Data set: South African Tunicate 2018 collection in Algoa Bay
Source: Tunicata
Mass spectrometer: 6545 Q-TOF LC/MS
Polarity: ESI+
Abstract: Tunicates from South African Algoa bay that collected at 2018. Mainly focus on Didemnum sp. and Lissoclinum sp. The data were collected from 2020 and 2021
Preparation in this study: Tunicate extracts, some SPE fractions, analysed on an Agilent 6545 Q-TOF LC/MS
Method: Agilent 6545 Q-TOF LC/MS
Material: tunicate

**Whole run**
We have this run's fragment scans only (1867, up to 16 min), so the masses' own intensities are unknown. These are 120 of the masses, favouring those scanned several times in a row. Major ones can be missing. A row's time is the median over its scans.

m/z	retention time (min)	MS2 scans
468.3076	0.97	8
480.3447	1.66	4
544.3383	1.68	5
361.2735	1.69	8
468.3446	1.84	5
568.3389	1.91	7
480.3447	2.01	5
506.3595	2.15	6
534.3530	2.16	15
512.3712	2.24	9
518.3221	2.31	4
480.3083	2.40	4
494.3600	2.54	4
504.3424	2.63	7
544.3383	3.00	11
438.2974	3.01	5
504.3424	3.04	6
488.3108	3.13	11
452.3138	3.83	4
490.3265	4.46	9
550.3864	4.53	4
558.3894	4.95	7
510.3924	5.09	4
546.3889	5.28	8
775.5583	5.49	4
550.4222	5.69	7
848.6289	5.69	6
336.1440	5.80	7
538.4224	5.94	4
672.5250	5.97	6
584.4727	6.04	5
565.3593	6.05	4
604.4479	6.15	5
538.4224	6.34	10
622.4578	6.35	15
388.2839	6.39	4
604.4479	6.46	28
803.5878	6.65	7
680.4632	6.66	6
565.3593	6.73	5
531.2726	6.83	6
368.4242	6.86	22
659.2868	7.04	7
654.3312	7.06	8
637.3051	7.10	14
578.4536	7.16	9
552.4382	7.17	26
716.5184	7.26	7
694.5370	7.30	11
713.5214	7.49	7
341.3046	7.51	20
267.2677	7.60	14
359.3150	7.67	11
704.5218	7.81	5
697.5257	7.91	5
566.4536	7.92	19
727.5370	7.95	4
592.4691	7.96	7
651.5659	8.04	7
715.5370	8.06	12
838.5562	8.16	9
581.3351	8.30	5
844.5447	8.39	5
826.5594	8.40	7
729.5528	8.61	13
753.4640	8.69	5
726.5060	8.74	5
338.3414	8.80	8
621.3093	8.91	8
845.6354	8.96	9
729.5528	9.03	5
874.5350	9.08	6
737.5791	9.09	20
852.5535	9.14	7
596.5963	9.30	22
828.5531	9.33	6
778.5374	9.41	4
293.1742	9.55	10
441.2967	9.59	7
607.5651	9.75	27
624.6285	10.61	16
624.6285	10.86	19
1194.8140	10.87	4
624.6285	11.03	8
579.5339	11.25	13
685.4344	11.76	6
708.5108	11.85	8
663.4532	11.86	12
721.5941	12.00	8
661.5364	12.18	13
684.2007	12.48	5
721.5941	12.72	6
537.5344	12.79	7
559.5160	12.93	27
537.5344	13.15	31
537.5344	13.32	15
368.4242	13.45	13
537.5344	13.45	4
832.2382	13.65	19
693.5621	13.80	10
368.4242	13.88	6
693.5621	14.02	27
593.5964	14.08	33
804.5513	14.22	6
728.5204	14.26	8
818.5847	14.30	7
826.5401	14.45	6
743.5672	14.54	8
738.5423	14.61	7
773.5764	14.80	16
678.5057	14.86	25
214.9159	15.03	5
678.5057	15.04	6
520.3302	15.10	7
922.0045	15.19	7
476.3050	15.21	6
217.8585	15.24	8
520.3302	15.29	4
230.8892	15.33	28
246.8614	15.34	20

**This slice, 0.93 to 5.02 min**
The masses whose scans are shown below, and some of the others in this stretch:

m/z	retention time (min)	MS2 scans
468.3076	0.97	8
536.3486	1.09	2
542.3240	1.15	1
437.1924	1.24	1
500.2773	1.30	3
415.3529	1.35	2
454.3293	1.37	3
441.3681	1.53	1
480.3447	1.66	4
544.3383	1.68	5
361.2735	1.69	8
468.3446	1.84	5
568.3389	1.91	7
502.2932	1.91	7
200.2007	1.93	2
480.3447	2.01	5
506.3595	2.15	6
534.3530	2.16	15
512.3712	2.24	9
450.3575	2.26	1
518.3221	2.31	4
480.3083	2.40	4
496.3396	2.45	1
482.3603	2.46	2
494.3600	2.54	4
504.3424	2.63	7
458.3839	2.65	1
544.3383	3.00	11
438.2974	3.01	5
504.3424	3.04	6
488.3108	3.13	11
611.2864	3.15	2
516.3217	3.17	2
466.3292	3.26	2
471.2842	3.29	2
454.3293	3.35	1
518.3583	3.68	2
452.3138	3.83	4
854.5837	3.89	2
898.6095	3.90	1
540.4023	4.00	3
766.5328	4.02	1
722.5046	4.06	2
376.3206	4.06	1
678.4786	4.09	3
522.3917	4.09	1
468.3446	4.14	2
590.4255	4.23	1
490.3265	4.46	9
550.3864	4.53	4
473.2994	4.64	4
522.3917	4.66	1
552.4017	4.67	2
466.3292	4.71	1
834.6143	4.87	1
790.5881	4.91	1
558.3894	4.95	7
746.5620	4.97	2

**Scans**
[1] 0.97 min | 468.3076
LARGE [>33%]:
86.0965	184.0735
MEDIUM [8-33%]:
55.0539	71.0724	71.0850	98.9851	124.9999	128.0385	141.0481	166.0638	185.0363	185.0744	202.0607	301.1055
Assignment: Lipid: LPC 14:0 (C22H46NO7P, [M+H]+).
Fragment ions:
- m/z 55.0539 C4H7+
- m/z 71.0850 C5H11+
- m/z 86.0965 C5H12N+
- m/z 124.9999 C2H6O4P+
- m/z 166.0638 C12H8N+
- m/z 185.0363 C8H10O3P+

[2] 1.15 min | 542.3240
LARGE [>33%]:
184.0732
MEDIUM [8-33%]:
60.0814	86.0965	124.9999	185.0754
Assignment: Lipid: LPC 20:5 (C28H48NO7P, [M+H]+). Double-bond position and branching are not determined.
Fragment ions:
- m/z 60.0814 C3H10N+
- m/z 86.0965 C5H12N+
- m/z 124.9999 C2H6O4P+

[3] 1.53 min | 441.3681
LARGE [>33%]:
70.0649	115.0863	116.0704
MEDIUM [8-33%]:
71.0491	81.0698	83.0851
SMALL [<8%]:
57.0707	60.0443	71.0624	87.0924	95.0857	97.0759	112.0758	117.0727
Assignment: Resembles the [M+H]+ spectrum of Ornithine-C20:0 (CCCCCCCCCCCCCCCCCCCC(=O)NC(CCCN)C(=O)O, m/z 427.3894); the precursor differs by +O -H2. Ion C25H49N2O4+, neutral C25H48N2O4. Likely change: CH2 oxidized to a carbonyl. The scaffold is a hypothesis.
Fragment ions:
- m/z 57.0707 C4H9+
- m/z 70.0649 C4H8N+
- m/z 71.0491 C4H7O+
- m/z 81.0698 C6H9+
- m/z 83.0851 C6H11+
- m/z 87.0924 C4H11N2+
- m/z 95.0857 C7H11+
- m/z 97.0759 C5H9N2+
- m/z 115.0863 C5H11N2O+
- m/z 116.0704 C5H10NO2+

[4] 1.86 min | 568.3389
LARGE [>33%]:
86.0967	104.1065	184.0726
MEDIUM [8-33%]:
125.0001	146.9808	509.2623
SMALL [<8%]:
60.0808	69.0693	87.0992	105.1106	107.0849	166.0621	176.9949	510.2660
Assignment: A weak lead: LPC 22:6, C30H50NO7P, [M+H]+.
Fragment ions:
- m/z 60.0808 C3H10N+
- m/z 69.0693 C5H9+
- m/z 86.0967 C5H12N+
- m/z 104.1065 C5H14NO+
- m/z 107.0849 C8H11+
- m/z 125.0001 C2H6O4P+
- m/z 166.0621 C5H13NO3P+
- m/z 176.9949 C5H6O5P+
- m/z 509.2623 C27H42O7P+

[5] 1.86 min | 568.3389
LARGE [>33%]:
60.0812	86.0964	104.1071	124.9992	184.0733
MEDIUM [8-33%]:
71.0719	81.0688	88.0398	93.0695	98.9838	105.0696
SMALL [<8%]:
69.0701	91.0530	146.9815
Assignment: A weak lead: LPC 22:6, C30H50NO7P, [M+H]+.
Fragment ions:
- m/z 60.0812 C3H10N+
- m/z 69.0701 C5H9+
- m/z 81.0688 C6H9+
- m/z 86.0964 C5H12N+
- m/z 88.0398 C3H6NO2+
- m/z 93.0695 C7H9+
- m/z 98.9838 H4O4P+
- m/z 104.1071 C5H14NO+
- m/z 105.0696 C8H9+
- m/z 124.9992 C2H6O4P+

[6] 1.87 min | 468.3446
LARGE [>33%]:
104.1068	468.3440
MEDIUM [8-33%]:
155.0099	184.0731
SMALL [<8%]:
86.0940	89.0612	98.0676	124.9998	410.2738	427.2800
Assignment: Probably LPC O-15:0, C23H50NO6P, as [M+H]+.
Fragment ions:
- m/z 104.1068 C5H14NO+
- m/z 124.9998 C2H6O4P+
- m/z 155.0099 C3H8O5P+
- m/z 468.3440 C23H51NO6P+ (precursor)

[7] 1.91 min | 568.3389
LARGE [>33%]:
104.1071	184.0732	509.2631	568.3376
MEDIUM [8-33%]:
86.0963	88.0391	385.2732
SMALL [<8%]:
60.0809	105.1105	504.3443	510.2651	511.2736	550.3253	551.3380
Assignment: Best ion formula, uncertain: C28H52NNaO7P+. Class: Glycerophospholipids.
Fragment ions:
- m/z 86.0963 C5H12N+
- m/z 88.0391 C3H6NO2+
- m/z 104.1071 C5H14NO+
- m/z 385.2732 C25H37O3+
- m/z 504.3443 C26H51NO6P+
- m/z 509.2631 C25H43NaO7P+
- m/z 550.3253 C28H50NNaO6P+
- m/z 568.3376 C28H52NNaO7P+ (precursor)

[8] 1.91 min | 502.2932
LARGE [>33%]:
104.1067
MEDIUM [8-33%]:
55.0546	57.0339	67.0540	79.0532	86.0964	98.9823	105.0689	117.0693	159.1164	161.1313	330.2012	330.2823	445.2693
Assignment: Best ion formula, uncertain: C25H45NO7P+.
Candidates for C25H44NO7P [M+H]+, with the chance of each:
- 43% GP-NAE 20:4, CCCCCC=CCC=CCC=CCC=CCCCC(=O)NCCOP(=O)(O)OCC(O)CO
- 57% none of these
Fragment ions:
- m/z 55.0546 C4H7+
- m/z 57.0339 C3H5O+
- m/z 67.0540 C5H7+
- m/z 79.0532 C6H7+
- m/z 86.0964 C5H12N+
- m/z 104.1067 C5H14NO+
- m/z 105.0689 C8H9+
- m/z 117.0693 C9H9+
- m/z 159.1164 C12H15+
- m/z 161.1313 C12H17+
- m/z 445.2693 C23H42O6P+

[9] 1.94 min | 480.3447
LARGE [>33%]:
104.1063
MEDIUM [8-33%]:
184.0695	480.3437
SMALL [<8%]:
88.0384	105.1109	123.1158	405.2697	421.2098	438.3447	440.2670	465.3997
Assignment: Likely formula C24H50NO6P ([M+H]+, ion C24H51NO6P+). Class: Glycerophospholipids. This scan alone may not settle the call.
Fragment ions:
- m/z 104.1063 C5H14NO+
- m/z 123.1158 C9H15+
- m/z 480.3437 C24H51NO6P+ (precursor)

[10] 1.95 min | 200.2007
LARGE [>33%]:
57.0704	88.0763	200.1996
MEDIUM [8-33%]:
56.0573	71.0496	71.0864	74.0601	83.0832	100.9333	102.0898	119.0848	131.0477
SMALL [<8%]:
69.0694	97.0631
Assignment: Likely formula C12H25NO ([M+H]+, ion C12H26NO+). This scan alone may not settle the call.
Candidates for C12H25NO [M+H]+, with the chance of each:
- 41% Dodecanamide, CCCCCCCCCCCC(N)=O
- 59% none of these
Fragment ions:
- m/z 57.0704 C4H9+
- m/z 69.0694 C5H9+
- m/z 71.0496 C4H7O+
- m/z 74.0601 C3H8NO+
- m/z 88.0763 C4H10NO+
- m/z 200.1996 C12H26NO+ (precursor)

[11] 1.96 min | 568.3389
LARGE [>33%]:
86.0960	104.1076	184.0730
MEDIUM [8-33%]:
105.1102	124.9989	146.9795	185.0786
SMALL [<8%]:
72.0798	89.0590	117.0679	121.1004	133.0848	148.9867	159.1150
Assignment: A weak lead: LPC 22:6, C30H50NO7P, [M+H]+.
Fragment ions:
- m/z 72.0798 C4H10N+
- m/z 86.0960 C5H12N+
- m/z 104.1076 C5H14NO+
- m/z 121.1004 C9H13+
- m/z 124.9989 C2H6O4P+

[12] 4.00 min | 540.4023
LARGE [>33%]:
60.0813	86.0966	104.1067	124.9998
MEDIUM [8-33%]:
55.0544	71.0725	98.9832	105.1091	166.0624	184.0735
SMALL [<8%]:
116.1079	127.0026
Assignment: The ion is C27H59NO7P+. Class: Glycerophospholipids.
Fragment ions:
- m/z 55.0544 C4H7+
- m/z 60.0813 C3H10N+
- m/z 86.0966 C5H12N+
- m/z 98.9832 H4O4P+
- m/z 104.1067 C5H14NO+
- m/z 124.9998 C2H6O4P+
- m/z 166.0624 C5H13NO3P+

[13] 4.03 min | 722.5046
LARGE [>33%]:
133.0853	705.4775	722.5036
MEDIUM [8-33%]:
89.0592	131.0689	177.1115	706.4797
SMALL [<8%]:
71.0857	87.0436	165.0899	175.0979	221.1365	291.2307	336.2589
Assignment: [M+NH4]+ of C37H68O12; a weak lead is CCCCCCCCCc1ccc(OCCOCCOCCOCCOCCOCCOCCOCCOCCOCCOCCO)cc1 or something close to it.
Candidates for C37H68O12 [M+NH4]+, with the chance of each:
- 26% CCCCCCCCCc1ccc(OCCOCCOCCOCCOCCOCCOCCOCCOCCOCCOCCO)cc1
- 14% CCCCCCC(C)(C)c1ccc(OCCOCCOCCOCCOCCOCCOCCOCCOCCOCCOCCO)cc1
- 3% CCC(C)CCC(CC)c1ccc(OCCOCCOCCOCCOCCOCCOCCOCCOCCOCCOCCO)cc1
- 57% none of these
Fragment ions:
- m/z 71.0857 C5H11+
- m/z 87.0436 C4H7O2+
- m/z 89.0592 C4H9O2+
- m/z 133.0853 C6H13O3+
- m/z 165.0899 C10H13O2+
- m/z 175.0979 C11H13NO+•
- m/z 177.1115 C8H17O4+
- m/z 291.2307 C19H31O2+
- m/z 705.4775 C37H69O12+
- m/z 722.5036 C37H72NO12+ (precursor)

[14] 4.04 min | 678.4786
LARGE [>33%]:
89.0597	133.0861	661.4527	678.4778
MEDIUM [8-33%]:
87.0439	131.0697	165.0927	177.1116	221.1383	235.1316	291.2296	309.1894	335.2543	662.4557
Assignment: Best ion formula, uncertain: C35H68NO11+.
Candidates for C35H64O11 [M+NH4]+, with the chance of each:
- 43% CCCCCCCCCc1ccc(OCCOCCOCCOCCOCCOCCOCCOCCOCCOCCO)cc1
- 57% none of these
Fragment ions:
- m/z 87.0439 C4H7O2+
- m/z 89.0597 C4H9O2+
- m/z 131.0697 C6H11O3+
- m/z 133.0861 C6H13O3+
- m/z 177.1116 C8H17O4+
- m/z 221.1383 C10H21O5+
- m/z 235.1316 C14H19O3+
- m/z 291.2296 C19H31O2+
- m/z 309.1894 C14H29O7+
- m/z 661.4527 C35H65O11+
- m/z 678.4778 C35H68NO11+ (precursor)

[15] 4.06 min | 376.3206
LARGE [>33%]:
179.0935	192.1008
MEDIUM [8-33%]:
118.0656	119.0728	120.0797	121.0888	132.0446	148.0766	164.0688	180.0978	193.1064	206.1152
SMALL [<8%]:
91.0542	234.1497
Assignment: Best ion formula, uncertain: C24H42NO2+.
Candidates for C24H41NO2 [M+H]+, with the chance of each:
- 10% 4-(4-tetradecoxyphenyl)morpholine, CCCCCCCCCCCCCCOc1ccc(N2CCOCC2)cc1
- 90% none of these
Fragment ions:
- m/z 91.0542 C7H7+
- m/z 118.0656 C8H8N+
- m/z 120.0797 C8H10N+
- m/z 121.0888 C8H11N+•
- m/z 132.0446 C8H6NO+
- m/z 179.0935 C10H13NO2+•
- m/z 192.1008 C11H14NO2+

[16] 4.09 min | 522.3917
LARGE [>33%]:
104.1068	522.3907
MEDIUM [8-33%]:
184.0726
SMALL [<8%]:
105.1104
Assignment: [M+H]+ of LPC O-19:1, C27H56NO6P.
Fragment ions:
- m/z 104.1068 C5H14NO+
- m/z 522.3907 C27H57NO6P+ (precursor)

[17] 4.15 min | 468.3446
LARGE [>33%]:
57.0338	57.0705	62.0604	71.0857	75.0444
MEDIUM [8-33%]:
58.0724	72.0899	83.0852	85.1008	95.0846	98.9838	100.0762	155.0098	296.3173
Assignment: Best ion formula, uncertain: C23H51NO6P+. This scan alone may not settle the call.
Fragment ions:
- m/z 57.0338 C3H5O+
- m/z 57.0705 C4H9+
- m/z 62.0604 C2H8NO+
- m/z 71.0857 C5H11+
- m/z 75.0444 C3H7O2+
- m/z 83.0852 C6H11+
- m/z 85.1008 C6H13+
- m/z 95.0846 C7H11+
- m/z 98.9838 H4O4P+
- m/z 100.0762 C5H10NO+
- m/z 155.0098 C3H8O5P+

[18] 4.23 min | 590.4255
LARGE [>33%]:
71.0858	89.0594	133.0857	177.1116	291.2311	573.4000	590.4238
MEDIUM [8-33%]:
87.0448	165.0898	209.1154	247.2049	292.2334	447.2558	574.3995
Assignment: Best ion formula, uncertain: C31H60NO9+.
Fragment ions:
- m/z 71.0858 C5H11+
- m/z 87.0448 C4H7O2+
- m/z 165.0898 C10H13O2+
- m/z 247.2049 C17H27O+
- m/z 291.2311 C19H31O2+
- m/z 447.2558 C22H39O9+
- m/z 573.4000 C31H57O9+
- m/z 590.4238 C31H60NO9+ (precursor)

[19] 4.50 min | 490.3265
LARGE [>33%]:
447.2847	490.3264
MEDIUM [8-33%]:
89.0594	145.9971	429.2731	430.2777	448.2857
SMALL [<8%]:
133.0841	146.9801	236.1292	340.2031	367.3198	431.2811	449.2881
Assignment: Probably LPE O-18:0, C23H50NO6P, as [M+Na]+.
Fragment ions:
- m/z 145.9971 C2H6NNaO3P+
- m/z 429.2731 C21H43NaO5P+
- m/z 447.2847 C21H45NaO6P+
- m/z 490.3264 C23H50NNaO6P+ (precursor)

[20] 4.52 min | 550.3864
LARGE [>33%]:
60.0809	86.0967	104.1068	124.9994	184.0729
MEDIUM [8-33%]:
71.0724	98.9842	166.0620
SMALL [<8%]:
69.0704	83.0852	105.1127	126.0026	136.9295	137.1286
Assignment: [M+H]+ of LPC 20:1, C28H56NO7P (rule-based lipid annotation).
Fragment ions:
- m/z 60.0809 C3H10N+
- m/z 69.0704 C5H9+
- m/z 83.0852 C6H11+
- m/z 86.0967 C5H12N+
- m/z 98.9842 H4O4P+
- m/z 104.1068 C5H14NO+
- m/z 124.9994 C2H6O4P+
- m/z 166.0620 C5H13NO3P+

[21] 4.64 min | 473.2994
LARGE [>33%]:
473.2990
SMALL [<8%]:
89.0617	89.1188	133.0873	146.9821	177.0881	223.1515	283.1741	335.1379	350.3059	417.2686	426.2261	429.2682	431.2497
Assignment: Best ion formula, uncertain: C23H47NaO6P+. This ion alone may not settle the call.

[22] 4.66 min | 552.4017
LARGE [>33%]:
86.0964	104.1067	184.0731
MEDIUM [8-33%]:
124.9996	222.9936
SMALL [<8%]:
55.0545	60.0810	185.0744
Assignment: Fragments are those of a lysophosphatidylcholine. Mass fits LPC 20:0, C28H58NO7P, as [M+H]+. Branching and the place of the chain on the backbone are not determined.
Fragment ions:
- m/z 86.0964 C5H12N+
- m/z 104.1067 C5H14NO+
- m/z 124.9996 C2H6O4P+

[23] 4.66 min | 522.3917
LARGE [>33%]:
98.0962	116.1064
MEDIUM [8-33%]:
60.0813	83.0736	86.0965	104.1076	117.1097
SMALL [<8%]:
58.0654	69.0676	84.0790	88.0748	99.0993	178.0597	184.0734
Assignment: The ion is C27H57NO6P+. Class: Glycerophospholipids.
Fragment ions:
- m/z 58.0654 C3H8N+
- m/z 60.0813 C3H10N+
- m/z 86.0965 C5H12N+
- m/z 98.0962 C6H12N+
- m/z 104.1076 C5H14NO+
- m/z 116.1064 C6H14NO+

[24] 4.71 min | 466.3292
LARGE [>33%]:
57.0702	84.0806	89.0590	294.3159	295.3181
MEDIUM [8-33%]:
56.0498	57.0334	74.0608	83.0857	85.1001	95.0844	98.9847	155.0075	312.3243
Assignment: Likely formula C23H48NO6P ([M+H]+, ion C23H49NO6P+).
Fragment ions:
- m/z 56.0498 C3H6N+
- m/z 57.0334 C3H5O+
- m/z 57.0702 C4H9+
- m/z 74.0608 C3H8NO+
- m/z 83.0857 C6H11+
- m/z 84.0806 C5H10N+
- m/z 85.1001 C6H13+
- m/z 95.0844 C7H11+
- m/z 98.9847 H4O4P+
- m/z 294.3159 C20H40N+
- m/z 312.3243 C20H42NO+

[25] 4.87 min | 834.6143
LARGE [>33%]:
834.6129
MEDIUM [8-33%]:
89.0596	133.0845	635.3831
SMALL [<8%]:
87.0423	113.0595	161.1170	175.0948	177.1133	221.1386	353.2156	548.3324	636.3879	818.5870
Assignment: Likely formula C41H84O15 ([M+NH4]+, ion C41H88NO15+). Class: Organooxygen compounds. This scan alone may not settle the call.
Candidates for C41H84O15 [M+NH4]+, with the chance of each:
- 22% CCCCCCCCCCCCCOCCOCCOCCOCCOCCOCCOCCOCCOCCOCCOCCOCCOCCOCCO
- 5% CC(C)CCCCCCCCCCOCCOCCOCCOCCOCCOCCOCCOCCOCCOCCOCCOCCOCCOCCO
- 73% none of these
Fragment ions:
- m/z 89.0596 C4H9O2+
- m/z 113.0595 C6H9O2+
- m/z 161.1170 C8H17O3+
- m/z 221.1386 C10H21O5+
- m/z 353.2156 C16H33O8+
- m/z 635.3831 C28H59O15+
- m/z 834.6129 C41H88NO15+ (precursor)

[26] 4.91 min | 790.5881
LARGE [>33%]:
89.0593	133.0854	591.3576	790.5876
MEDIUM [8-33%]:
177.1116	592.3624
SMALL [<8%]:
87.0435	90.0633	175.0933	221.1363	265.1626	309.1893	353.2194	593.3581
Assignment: Likely formula C39H80O14 ([M+NH4]+, ion C39H84NO14+). Class: Organooxygen compounds.
Fragment ions:
- m/z 87.0435 C4H7O2+
- m/z 89.0593 C4H9O2+
- m/z 133.0854 C6H13O3+
- m/z 177.1116 C8H17O4+
- m/z 265.1626 C12H25O6+
- m/z 309.1893 C14H29O7+
- m/z 353.2194 C19H31NO5+•
- m/z 591.3576 C26H55O14+
- m/z 790.5876 C39H84NO14+ (precursor)

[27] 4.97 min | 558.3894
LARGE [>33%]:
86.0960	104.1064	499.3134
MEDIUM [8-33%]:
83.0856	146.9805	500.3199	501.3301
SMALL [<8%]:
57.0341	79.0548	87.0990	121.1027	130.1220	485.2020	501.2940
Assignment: Likely formula C28H58NO6P ([M+Na]+, ion C28H58NNaO6P+). Class: Glycerophospholipids.
Fragment ions:
- m/z 57.0341 C3H5O+
- m/z 83.0856 C6H11+
- m/z 86.0960 C5H12N+
- m/z 104.1064 C5H14NO+
- m/z 146.9805 C2H5NaO4P+
- m/z 499.3134 C25H49NaO6P+
- m/z 501.3301 C25H51NaO6P+

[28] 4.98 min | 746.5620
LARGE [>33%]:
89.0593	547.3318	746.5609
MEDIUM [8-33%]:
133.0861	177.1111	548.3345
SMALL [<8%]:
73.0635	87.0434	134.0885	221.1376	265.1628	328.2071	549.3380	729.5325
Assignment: Best ion formula, uncertain: C37H80NO13+.
Candidates for C37H76O13 [M+NH4]+, with the chance of each:
- 16% CCCCCCCCCCCCCOCCOCCOCCOCCOCCOCCOCCOCCOCCOCCOCCOCCO
- 6% CCCCCCCCCCCC(C)OCCOCCOCCOCCOCCOCCOCCOCCOCCOCCOCCOCCO (in silico)
- 78% none of these
Fragment ions:
- m/z 87.0434 C4H7O2+
- m/z 89.0593 C4H9O2+
- m/z 133.0861 C6H13O3+
- m/z 177.1111 C8H17O4+
- m/z 221.1376 C10H21O5+
- m/z 265.1628 C12H25O6+
- m/z 328.2071 C24H26N+
- m/z 547.3318 C24H51O13+
- m/z 729.5325 C37H77O13+
- m/z 746.5609 C37H80NO13+ (precursor)

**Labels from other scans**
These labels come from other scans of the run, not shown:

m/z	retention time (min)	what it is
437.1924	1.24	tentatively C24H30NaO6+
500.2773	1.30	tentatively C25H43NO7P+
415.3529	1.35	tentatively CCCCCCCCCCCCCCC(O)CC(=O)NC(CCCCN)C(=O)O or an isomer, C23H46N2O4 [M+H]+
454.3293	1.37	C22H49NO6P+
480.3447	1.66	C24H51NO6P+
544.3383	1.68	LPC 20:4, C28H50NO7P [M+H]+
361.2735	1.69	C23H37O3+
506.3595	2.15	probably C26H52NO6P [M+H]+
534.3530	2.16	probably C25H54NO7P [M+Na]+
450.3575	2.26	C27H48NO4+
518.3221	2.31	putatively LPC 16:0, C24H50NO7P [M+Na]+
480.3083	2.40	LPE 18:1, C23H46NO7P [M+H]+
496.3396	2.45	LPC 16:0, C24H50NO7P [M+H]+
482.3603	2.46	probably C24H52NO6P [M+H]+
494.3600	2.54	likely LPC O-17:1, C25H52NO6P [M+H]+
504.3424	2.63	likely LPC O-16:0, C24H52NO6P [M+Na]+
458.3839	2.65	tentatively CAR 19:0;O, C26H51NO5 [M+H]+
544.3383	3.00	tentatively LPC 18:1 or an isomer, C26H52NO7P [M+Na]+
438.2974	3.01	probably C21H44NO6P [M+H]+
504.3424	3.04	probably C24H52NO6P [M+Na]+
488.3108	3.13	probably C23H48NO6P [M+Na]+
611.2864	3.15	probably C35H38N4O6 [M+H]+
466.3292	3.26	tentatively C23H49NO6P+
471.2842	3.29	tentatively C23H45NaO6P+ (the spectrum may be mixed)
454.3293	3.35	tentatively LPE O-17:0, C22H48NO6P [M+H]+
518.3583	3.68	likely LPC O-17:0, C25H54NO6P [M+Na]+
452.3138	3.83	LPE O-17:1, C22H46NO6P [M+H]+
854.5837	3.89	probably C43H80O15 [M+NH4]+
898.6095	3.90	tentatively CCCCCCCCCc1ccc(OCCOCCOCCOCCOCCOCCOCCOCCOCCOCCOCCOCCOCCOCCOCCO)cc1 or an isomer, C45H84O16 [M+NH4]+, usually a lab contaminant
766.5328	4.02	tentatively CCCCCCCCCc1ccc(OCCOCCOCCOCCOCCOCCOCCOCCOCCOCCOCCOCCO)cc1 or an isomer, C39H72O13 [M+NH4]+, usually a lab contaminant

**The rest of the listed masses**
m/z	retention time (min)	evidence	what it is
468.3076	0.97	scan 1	LPC 14:0, C22H46NO7P [M+H]+
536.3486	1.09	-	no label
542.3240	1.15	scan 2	LPC 20:5, C28H48NO7P [M+H]+
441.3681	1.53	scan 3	probably C25H48N2O4 [M+H]+
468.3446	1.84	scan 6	likely LPC O-15:0, C23H50NO6P [M+H]+
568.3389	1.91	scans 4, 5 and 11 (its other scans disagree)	tentatively LPC 22:6, C30H50NO7P [M+H]+
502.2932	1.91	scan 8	tentatively C25H45NO7P+
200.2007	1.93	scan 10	probably C12H25NO [M+H]+
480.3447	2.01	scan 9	probably C24H50NO6P [M+H]+
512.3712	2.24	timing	probably [M+H]+ of the molecule that gives 534.3530 (C25H54NO7P)
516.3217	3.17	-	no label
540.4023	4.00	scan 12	C27H59NO7P+
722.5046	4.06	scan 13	tentatively CCCCCCCCCc1ccc(OCCOCCOCCOCCOCCOCCOCCOCCOCCOCCOCCO)cc1 or an isomer, C37H68O12 [M+NH4]+, usually a lab contaminant
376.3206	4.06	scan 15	tentatively C24H42NO2+
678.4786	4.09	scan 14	tentatively C35H68NO11+
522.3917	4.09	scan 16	LPC O-19:1, C27H56NO6P [M+H]+
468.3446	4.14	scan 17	tentatively C23H51NO6P+
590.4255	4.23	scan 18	tentatively C31H60NO9+
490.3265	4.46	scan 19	likely LPE O-18:0, C23H50NO6P [M+Na]+
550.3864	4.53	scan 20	LPC 20:1, C28H56NO7P [M+H]+
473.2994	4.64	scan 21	tentatively C23H47NaO6P+
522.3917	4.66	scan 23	C27H57NO6P+
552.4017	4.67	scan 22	LPC 20:0, C28H58NO7P [M+H]+
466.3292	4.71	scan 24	probably C23H48NO6P [M+H]+
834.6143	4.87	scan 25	probably C41H84O15 [M+NH4]+
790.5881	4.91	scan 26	probably C39H80O14 [M+NH4]+
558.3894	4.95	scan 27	probably C28H58NO6P [M+Na]+
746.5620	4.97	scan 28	tentatively C37H80NO13+

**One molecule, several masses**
- At 2.16 min, 2 masses probably come from one molecule, C25H54NO7P: 534.3530 [M+Na]+ and 512.3712 [M+H]+.